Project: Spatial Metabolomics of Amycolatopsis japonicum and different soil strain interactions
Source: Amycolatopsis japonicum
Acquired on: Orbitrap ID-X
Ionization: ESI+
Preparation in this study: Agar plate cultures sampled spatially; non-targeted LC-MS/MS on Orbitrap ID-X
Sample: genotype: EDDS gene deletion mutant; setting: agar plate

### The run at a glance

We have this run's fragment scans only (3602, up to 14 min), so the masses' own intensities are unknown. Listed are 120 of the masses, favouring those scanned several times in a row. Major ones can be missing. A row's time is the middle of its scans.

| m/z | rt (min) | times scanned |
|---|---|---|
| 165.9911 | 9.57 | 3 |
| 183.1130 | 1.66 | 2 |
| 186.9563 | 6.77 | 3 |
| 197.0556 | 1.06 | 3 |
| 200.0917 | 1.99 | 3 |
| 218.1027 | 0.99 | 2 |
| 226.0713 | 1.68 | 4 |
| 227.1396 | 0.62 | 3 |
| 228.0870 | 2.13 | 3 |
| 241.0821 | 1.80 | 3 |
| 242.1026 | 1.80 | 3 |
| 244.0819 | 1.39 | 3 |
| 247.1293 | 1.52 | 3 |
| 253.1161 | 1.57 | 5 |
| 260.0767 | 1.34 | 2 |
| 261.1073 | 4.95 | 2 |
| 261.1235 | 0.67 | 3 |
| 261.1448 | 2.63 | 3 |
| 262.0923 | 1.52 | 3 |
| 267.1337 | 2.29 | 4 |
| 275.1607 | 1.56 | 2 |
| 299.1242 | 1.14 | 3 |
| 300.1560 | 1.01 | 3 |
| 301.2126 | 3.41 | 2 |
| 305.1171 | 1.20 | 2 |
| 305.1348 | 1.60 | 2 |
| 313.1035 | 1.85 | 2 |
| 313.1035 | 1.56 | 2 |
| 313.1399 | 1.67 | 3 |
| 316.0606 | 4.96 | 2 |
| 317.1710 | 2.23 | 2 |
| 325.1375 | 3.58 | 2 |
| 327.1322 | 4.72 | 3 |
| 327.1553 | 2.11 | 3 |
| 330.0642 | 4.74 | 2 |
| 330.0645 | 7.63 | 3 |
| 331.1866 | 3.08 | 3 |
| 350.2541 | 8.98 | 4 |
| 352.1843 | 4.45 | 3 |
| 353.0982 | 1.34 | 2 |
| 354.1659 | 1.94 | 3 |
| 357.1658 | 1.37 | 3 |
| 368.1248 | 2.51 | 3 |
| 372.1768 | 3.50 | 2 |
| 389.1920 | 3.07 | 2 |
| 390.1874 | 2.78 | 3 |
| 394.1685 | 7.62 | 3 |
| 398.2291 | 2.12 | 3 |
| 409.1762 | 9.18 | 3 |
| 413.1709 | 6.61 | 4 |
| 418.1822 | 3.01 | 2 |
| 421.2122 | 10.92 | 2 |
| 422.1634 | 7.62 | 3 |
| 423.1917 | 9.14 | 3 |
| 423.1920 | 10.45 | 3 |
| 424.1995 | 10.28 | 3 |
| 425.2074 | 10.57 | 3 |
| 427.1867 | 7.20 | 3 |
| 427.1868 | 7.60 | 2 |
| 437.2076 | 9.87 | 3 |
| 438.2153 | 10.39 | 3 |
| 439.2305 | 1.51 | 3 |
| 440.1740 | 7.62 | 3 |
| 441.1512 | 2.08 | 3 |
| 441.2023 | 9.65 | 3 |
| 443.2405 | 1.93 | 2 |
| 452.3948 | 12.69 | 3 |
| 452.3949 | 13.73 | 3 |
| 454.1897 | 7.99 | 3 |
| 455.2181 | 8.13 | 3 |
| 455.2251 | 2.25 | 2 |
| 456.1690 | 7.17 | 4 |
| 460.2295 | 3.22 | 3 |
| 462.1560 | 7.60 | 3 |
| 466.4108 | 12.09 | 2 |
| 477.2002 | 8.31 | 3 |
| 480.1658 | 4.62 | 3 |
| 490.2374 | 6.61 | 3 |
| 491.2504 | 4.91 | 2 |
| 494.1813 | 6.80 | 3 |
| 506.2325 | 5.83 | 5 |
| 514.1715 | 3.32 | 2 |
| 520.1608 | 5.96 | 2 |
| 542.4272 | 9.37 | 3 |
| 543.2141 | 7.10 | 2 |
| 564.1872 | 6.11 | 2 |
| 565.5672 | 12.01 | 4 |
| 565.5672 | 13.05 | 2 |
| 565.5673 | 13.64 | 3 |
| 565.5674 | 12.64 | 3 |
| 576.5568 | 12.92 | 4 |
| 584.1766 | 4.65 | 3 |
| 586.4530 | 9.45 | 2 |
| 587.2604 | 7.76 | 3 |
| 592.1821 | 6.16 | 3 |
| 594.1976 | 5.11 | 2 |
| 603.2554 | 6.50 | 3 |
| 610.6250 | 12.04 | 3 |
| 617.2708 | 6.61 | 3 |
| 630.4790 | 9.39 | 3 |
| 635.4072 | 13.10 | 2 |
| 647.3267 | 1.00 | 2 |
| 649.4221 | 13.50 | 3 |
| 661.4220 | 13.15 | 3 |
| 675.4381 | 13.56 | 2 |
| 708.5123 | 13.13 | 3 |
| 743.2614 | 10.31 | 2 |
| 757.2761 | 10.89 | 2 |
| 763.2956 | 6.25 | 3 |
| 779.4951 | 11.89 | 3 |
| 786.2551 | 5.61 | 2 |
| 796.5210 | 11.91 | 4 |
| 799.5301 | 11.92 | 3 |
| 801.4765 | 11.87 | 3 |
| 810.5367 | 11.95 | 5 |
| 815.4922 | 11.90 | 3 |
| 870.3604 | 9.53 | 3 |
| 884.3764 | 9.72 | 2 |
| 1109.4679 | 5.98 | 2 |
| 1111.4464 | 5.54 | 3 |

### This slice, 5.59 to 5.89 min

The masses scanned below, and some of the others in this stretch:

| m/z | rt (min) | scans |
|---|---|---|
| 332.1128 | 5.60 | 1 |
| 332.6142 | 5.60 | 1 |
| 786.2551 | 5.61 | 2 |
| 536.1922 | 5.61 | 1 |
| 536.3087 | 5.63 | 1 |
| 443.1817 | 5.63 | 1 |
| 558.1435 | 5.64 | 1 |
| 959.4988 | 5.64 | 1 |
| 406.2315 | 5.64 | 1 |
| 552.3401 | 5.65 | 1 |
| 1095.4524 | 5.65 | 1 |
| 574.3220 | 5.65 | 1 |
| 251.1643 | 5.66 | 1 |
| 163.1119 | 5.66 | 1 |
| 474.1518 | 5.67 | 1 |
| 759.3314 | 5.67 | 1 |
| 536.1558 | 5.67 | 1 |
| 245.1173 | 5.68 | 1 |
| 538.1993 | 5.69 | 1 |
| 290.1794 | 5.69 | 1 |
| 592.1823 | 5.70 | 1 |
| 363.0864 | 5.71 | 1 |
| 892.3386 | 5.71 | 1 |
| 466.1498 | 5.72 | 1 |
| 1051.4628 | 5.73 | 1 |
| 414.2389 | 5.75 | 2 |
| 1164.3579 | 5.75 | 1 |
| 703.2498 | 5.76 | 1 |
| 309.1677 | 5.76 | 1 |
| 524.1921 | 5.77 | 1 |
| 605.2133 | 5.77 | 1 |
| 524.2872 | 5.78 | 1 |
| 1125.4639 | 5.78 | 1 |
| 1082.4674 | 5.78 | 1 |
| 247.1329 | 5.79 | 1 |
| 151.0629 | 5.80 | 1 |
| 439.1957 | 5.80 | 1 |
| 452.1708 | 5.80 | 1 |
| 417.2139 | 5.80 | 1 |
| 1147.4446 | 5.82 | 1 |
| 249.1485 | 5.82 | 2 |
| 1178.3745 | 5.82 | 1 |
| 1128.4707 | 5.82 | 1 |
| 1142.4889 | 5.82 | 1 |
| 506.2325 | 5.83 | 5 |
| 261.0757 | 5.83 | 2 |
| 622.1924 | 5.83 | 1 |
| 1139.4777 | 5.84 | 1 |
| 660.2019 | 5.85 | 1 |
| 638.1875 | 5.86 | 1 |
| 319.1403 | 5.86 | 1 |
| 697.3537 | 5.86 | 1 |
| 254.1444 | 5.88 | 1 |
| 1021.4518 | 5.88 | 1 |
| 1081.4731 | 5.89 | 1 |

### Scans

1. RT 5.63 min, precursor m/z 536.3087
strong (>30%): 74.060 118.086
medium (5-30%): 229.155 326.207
Low-mass fragments fit 118.086 C5H12NO2+, 74.060 C3H8NO+. No formula scored well. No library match.

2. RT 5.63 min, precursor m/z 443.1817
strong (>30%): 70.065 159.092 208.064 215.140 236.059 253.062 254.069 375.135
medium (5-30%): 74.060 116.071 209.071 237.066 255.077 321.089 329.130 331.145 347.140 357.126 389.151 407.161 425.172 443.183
Ion C23H27N2O7+, likely [M+H]+ of C23H26N2O7; structure open.
Annotated peaks: 70.065 = C4H8N+ | 74.060 = C3H8NO+ | 116.071 = C5H10NO2+ | 159.092 = C10H11N2+ | 208.064 = C13H8N2O+• | 209.071 = C13H9N2O+ | 215.140 = C10H19N2O3+ | 236.059 = C14H8N2O2+• | 237.066 = C14H9N2O2+ | 253.062 = C14H9N2O3+ | 254.069 = C14H10N2O3+• | 347.140 = C21H19N2O3+ | 375.135 = C22H19N2O4+ | 389.151 = C23H21N2O4+ | 407.161 = C23H23N2O5+ | 425.172 = C23H25N2O6+ | 443.183 = C23H27N2O7+ precursor

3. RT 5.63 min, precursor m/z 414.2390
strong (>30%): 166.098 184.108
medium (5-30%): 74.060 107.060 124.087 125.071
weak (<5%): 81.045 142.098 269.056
Best ion formula, uncertain: C23H32N3O4+.
Annotated peaks: 74.060 = C3H8NO+ | 81.045 = C4H5N2+ | 107.060 = C6H7N2+ | 124.087 = C6H10N3+ | 125.071 = C6H9N2O+ | 166.098 = C8H12N3O+ | 184.108 = C8H14N3O2+

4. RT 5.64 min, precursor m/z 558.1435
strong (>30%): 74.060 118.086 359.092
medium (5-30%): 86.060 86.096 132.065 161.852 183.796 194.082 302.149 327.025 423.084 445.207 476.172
Low-mass fragments fit 132.065 C5H10NO3+, 118.086 C5H12NO2+, 86.096 C5H12N+, 86.060 C4H8NO+, 74.060 C3H8NO+. No formula scored well. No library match.

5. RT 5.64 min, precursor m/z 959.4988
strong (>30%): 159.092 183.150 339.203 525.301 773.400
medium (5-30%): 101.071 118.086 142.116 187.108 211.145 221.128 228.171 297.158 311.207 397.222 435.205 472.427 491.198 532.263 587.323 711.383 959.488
Low-mass fragments fit 159.092 C10H11N2+, 118.086 C5H12NO2+, 101.071 C4H9N2O+. No formula scored well. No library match.

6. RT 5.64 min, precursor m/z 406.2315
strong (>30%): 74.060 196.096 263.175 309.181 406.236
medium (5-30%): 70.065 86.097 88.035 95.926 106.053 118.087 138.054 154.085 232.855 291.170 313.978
Low-mass fragments fit 86.097 C5H12N+, 74.060 C3H8NO+, 70.065 C4H8N+. No formula scored well. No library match.

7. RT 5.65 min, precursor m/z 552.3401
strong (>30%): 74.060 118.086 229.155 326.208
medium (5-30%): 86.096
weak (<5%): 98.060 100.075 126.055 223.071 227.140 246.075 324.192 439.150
The ion is C27H46N5O7+.
Annotated peaks: 74.060 = C3H8NO+ | 86.096 = C5H12N+ | 118.086 = C5H12NO2+ | 229.155 = C11H21N2O3+ | 326.208 = C16H28N3O4+

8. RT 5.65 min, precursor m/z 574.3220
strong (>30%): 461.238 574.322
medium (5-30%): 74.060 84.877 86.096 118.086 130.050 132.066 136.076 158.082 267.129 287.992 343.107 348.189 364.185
The ion is C27H45N5NaO7+. Another ion of the same compound would help confirm this.
Annotated peaks: 74.060 = C3H8NO+ | 86.096 = C5H12N+ | 118.086 = C5H12NO2+ | 130.050 = C5H8NO3+ | 132.066 = C5H10NO3+ | 136.076 = C8H10NO+ | 267.129 = C8H19N4O6+ | 348.189 = C16H27N3NaO4+ | 574.322 = C27H45N5NaO7+ precursor

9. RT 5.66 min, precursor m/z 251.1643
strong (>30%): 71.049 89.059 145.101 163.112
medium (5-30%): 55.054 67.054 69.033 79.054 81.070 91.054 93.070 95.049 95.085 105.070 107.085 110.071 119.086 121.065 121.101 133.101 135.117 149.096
Ion C15H23O3+, likely [M+H]+ of C15H22O3; structure open.
Annotated peaks: 55.054 = C4H7+ | 67.054 = C5H7+ | 69.033 = C4H5O+ | 71.049 = C4H7O+ | 79.054 = C6H7+ | 81.070 = C6H9+ | 91.054 = C7H7+ | 93.070 = C7H9+ | 95.049 = C6H7O+ | 95.085 = C7H11+ | 105.070 = C8H9+ | 107.085 = C8H11+ | 119.086 = C9H11+ | 121.065 = C8H9O+ | 121.101 = C9H13+ | 133.101 = C10H13+ | 135.117 = C10H15+ | 145.101 = C11H13+ | 149.096 = C10H13O+ | 163.112 = C11H15O+

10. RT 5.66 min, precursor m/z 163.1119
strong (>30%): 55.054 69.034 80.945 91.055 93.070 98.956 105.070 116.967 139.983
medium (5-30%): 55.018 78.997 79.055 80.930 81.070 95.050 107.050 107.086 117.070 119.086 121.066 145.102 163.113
The ion is C11H15O+.
Annotated peaks: 55.018 = C3H3O+ | 55.054 = C4H7+ | 69.034 = C4H5O+ | 79.055 = C6H7+ | 81.070 = C6H9+ | 91.055 = C7H7+ | 93.070 = C7H9+ | 95.050 = C6H7O+ | 105.070 = C8H9+ | 107.050 = C7H7O+ | 107.086 = C8H11+ | 117.070 = C9H9+ | 119.086 = C9H11+ | 121.066 = C8H9O+ | 145.102 = C11H13+ | 163.113 = C11H15O+ precursor

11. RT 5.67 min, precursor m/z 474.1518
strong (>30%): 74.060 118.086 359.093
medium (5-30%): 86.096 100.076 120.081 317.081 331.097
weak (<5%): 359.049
Low-mass fragments fit 120.081 C8H10N+, 118.086 C5H12NO2+, 100.076 C5H10NO+, 86.096 C5H12N+, 74.060 C3H8NO+. Ranked ion formulas (unconfirmed): C25H25NNaO7+, score 0.22. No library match.

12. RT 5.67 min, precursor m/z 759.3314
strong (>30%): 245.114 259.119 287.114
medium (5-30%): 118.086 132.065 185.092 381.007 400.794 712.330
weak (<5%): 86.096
Low-mass fragments fit 132.065 C5H10NO3+, 118.086 C5H12NO2+. No formula scored well. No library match.

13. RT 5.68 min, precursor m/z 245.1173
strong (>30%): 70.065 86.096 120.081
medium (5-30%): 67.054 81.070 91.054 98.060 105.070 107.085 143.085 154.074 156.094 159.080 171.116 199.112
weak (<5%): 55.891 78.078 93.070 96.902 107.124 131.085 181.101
Neutral losses: CH2O2 to 199.112. Low-mass fragments fit 171.116 C13H15+, 143.085 C11H11+, 120.081 C8H10N+, 107.085 C8H11+, 105.070 C8H9+, 98.060 C5H8NO+, 91.054 C7H7+, 86.096 C5H12N+, 81.070 C6H9+, 70.065 C4H8N+, 67.054 C5H7+. No formula scored well. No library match.

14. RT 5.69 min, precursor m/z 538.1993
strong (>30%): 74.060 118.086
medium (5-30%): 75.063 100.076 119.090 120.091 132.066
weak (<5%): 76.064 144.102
Low-mass fragments fit 132.066 C5H10NO3+, 118.086 C5H12NO2+, 100.076 C5H10NO+, 74.060 C3H8NO+. Ranked ion formulas (unconfirmed): C18H36NO17+, score 0.13. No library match.

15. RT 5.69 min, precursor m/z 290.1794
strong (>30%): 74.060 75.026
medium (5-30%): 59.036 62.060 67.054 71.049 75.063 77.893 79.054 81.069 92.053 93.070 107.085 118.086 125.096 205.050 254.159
Low-mass fragments fit 125.096 C8H13O+, 118.086 C5H12NO2+, 81.069 C6H9+, 79.054 C6H7+, 74.060 C3H8NO+, 71.049 C4H7O+, 67.054 C5H7+, 62.060 C2H8NO+. Ranked ion formulas (unconfirmed): C14H28NO3S+, score 0.36. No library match.

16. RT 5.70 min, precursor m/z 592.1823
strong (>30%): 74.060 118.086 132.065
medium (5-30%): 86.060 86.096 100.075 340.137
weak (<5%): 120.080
Ranked ion formulas (unconfirmed): C31H30NO11+, score 0.64. If C31H30NO11+: assigned ions: 132.065 C5H10NO3+, 120.080 C8H10N+, 118.086 C5H12NO2+, 100.075 C5H10NO+, 86.096 C5H12N+, 86.060 C4H8NO+, 74.060 C3H8NO+. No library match.

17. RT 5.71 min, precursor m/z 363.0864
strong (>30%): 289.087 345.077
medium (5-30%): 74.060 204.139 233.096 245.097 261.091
The ion is C21H15O6+.

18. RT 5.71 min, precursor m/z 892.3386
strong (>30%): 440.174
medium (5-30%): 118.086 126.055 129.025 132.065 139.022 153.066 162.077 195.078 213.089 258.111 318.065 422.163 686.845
Low-mass fragments fit 153.066 C7H9N2O2+, 132.065 C5H10NO3+, 126.055 C6H8NO2+, 118.086 C5H12NO2+. No formula scored well. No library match.

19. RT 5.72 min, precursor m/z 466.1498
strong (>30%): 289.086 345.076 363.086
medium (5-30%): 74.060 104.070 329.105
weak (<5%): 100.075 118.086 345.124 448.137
Best ion formula, uncertain: C25H24NO8+.
Annotated peaks: 74.060 = C3H8NO+ | 104.070 = C4H10NO2+ | 118.086 = C5H12NO2+ | 289.086 = C19H13O3+ | 345.076 = C21H13O5+ | 363.086 = C21H15O6+

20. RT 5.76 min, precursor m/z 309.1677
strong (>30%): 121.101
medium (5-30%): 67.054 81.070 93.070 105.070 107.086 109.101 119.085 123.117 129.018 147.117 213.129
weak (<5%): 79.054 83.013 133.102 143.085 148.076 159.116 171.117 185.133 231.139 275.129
Low-mass fragments fit 147.117 C11H15+, 129.018 C5H5O4+, 123.117 C9H15+, 121.101 C9H13+, 119.085 C9H11+, 109.101 C8H13+, 107.086 C8H11+, 105.070 C8H9+, 93.070 C7H9+, 81.070 C6H9+, 67.054 C5H7+. Ranked ion formulas (unconfirmed): C15H26NaO5+, score 0.11. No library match.

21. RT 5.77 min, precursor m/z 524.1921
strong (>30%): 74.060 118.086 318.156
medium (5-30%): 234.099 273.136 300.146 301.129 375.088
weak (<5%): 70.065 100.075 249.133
Low-mass fragments fit 118.086 C5H12NO2+, 74.060 C3H8NO+. No formula scored well. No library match.

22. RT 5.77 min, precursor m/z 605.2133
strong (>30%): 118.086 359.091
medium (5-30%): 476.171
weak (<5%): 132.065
Neutral losses: C5H7NO3 to 476.171. Low-mass fragments fit 118.086 C5H12NO2+. Ranked ion formulas (unconfirmed): C32H33N2O10+, score 0.33. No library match.

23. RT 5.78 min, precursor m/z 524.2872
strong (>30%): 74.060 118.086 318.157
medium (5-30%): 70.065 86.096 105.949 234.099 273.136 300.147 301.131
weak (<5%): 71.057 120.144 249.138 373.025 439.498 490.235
Low-mass fragments fit 118.086 C5H12NO2+, 86.096 C5H12N+, 74.060 C3H8NO+, 70.065 C4H8N+. No formula scored well. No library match.

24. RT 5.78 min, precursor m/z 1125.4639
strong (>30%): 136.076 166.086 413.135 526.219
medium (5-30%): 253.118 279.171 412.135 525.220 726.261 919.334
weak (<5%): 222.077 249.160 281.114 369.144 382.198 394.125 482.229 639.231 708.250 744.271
Low-mass fragments fit 166.086 C9H12NO2+, 136.076 C8H10NO+. No formula scored well. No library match.

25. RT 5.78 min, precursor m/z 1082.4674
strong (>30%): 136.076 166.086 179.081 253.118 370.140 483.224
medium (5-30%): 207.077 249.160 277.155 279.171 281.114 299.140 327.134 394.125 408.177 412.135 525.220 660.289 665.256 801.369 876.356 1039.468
Best ion formula, uncertain: C50H68N9O18+. Likely class: Carboxylic acids and derivatives.
Annotated peaks: 136.076 = C8H10NO+ | 166.086 = C9H12NO2+ | 179.081 = C9H11N2O2+ | 207.077 = C10H11N2O3+ | 249.160 = C14H21N2O2+ | 253.118 = C12H17N2O4+ | 277.155 = C15H21N2O3+ | 279.171 = C15H23N2O3+ | 281.114 = C14H13N6O+ | 327.134 = C18H19N2O4+
Candidates for C50H67N9O18 [M+H]+, with the chance of each: Bosamycin B, COc1cc(O)ccc1CC(NC(=O)C(CO)NC(=O)C(NC(=O)C(CC(C)C)NC(=O)C(Cc1ccc(O)cc1)NC(=O)C(Cc1ccc(O)cc1)NC(N)=O)C(O)C(=O)O)C(=O)NC(CC(C)C)C(=O)NCC(=O)O 0.15 | not listed 0.85

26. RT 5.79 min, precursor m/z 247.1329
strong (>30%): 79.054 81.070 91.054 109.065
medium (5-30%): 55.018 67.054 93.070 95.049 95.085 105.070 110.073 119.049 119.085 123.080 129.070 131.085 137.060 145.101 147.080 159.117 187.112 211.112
Ion C15H19O3+, likely [M+H]+ of C15H18O3; structure open.
Annotated peaks: 55.018 = C3H3O+ | 67.054 = C5H7+ | 79.054 = C6H7+ | 81.070 = C6H9+ | 91.054 = C7H7+ | 93.070 = C7H9+ | 95.049 = C6H7O+ | 95.085 = C7H11+ | 105.070 = C8H9+ | 109.065 = C7H9O+ | 119.049 = C8H7O+ | 119.085 = C9H11+ | 123.080 = C8H11O+ | 129.070 = C10H9+ | 131.085 = C10H11+ | 137.060 = C8H9O2+ | 145.101 = C11H13+ | 147.080 = C10H11O+ | 159.117 = C12H15+ | 187.112 = C13H15O+ | 211.112 = C15H15O+

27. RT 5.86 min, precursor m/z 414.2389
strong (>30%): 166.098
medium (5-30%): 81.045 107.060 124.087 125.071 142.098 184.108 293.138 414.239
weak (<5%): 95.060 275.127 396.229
Best ion formula, uncertain: C23H32N3O4+.
Annotated peaks: 81.045 = C4H5N2+ | 107.060 = C6H7N2+ | 124.087 = C6H10N3+ | 125.071 = C6H9N2O+ | 142.098 = C6H12N3O+ | 166.098 = C8H12N3O+ | 184.108 = C8H14N3O2+ | 396.229 = C23H30N3O3+ | 414.239 = C23H32N3O4+ precursor

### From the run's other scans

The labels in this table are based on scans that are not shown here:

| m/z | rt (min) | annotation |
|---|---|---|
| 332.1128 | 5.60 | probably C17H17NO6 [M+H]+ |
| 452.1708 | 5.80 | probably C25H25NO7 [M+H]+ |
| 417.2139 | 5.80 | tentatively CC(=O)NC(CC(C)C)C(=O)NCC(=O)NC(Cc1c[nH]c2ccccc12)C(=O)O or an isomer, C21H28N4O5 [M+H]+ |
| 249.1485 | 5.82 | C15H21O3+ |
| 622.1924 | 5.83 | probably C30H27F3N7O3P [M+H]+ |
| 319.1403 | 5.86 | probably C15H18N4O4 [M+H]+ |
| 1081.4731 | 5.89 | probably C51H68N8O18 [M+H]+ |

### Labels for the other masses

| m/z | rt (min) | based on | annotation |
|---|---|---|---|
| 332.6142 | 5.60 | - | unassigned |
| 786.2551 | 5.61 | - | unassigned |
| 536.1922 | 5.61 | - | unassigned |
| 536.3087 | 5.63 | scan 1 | unassigned |
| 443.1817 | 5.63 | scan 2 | probably C23H26N2O7 [M+H]+ |
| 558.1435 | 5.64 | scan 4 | unassigned |
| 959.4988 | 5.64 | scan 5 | unassigned |
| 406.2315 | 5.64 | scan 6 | unassigned |
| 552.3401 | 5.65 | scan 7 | C27H46N5O7+ |
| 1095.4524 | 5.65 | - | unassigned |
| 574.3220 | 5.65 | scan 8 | probably C27H45N5NaO7+ |
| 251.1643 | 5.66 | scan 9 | probably C15H22O3 [M+H]+ |
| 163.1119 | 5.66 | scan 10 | C11H15O+ |
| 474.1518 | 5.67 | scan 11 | unassigned |
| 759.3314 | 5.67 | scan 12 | unassigned |
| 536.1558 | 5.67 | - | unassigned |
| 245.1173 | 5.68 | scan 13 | unassigned |
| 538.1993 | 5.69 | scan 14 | unassigned |
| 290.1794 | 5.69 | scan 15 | unassigned |
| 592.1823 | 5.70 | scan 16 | unassigned |
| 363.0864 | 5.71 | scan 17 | probably C21H15O6+ |
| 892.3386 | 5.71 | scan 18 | unassigned |
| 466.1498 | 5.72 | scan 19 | tentatively C25H24NO8+ |
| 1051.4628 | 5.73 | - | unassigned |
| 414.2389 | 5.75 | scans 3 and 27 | tentatively C23H32N3O4+ |
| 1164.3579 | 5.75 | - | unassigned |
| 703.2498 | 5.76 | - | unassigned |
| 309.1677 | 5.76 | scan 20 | unassigned |
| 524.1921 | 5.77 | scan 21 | unassigned |
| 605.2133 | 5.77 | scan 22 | unassigned |
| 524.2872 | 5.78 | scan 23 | unassigned |
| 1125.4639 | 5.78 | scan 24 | unassigned |
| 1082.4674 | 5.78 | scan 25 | tentatively C50H68N9O18+ |
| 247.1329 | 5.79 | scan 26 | probably C15H18O3 [M+H]+ |
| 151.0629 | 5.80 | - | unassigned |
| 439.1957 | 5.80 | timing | probably [M+Na]+ of the molecule that gives 417.2139 (C21H28N4O5) |
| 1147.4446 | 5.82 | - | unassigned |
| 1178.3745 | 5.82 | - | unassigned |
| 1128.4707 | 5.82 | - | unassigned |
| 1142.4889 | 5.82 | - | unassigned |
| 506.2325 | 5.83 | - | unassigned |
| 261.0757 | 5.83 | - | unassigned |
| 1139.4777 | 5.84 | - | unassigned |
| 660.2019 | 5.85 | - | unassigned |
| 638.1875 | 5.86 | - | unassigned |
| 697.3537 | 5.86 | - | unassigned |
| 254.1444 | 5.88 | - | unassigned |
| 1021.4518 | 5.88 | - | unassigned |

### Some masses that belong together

- At 5.80 min, 2 masses probably come from one molecule, tentatively CC(=O)NC(CC(C)C)C(=O)NCC(=O)NC(Cc1c[nH]c2ccccc12)C(=O)O or an isomer (C21H28N4O5): 417.2139 [M+H]+ and 439.1957 [M+Na]+.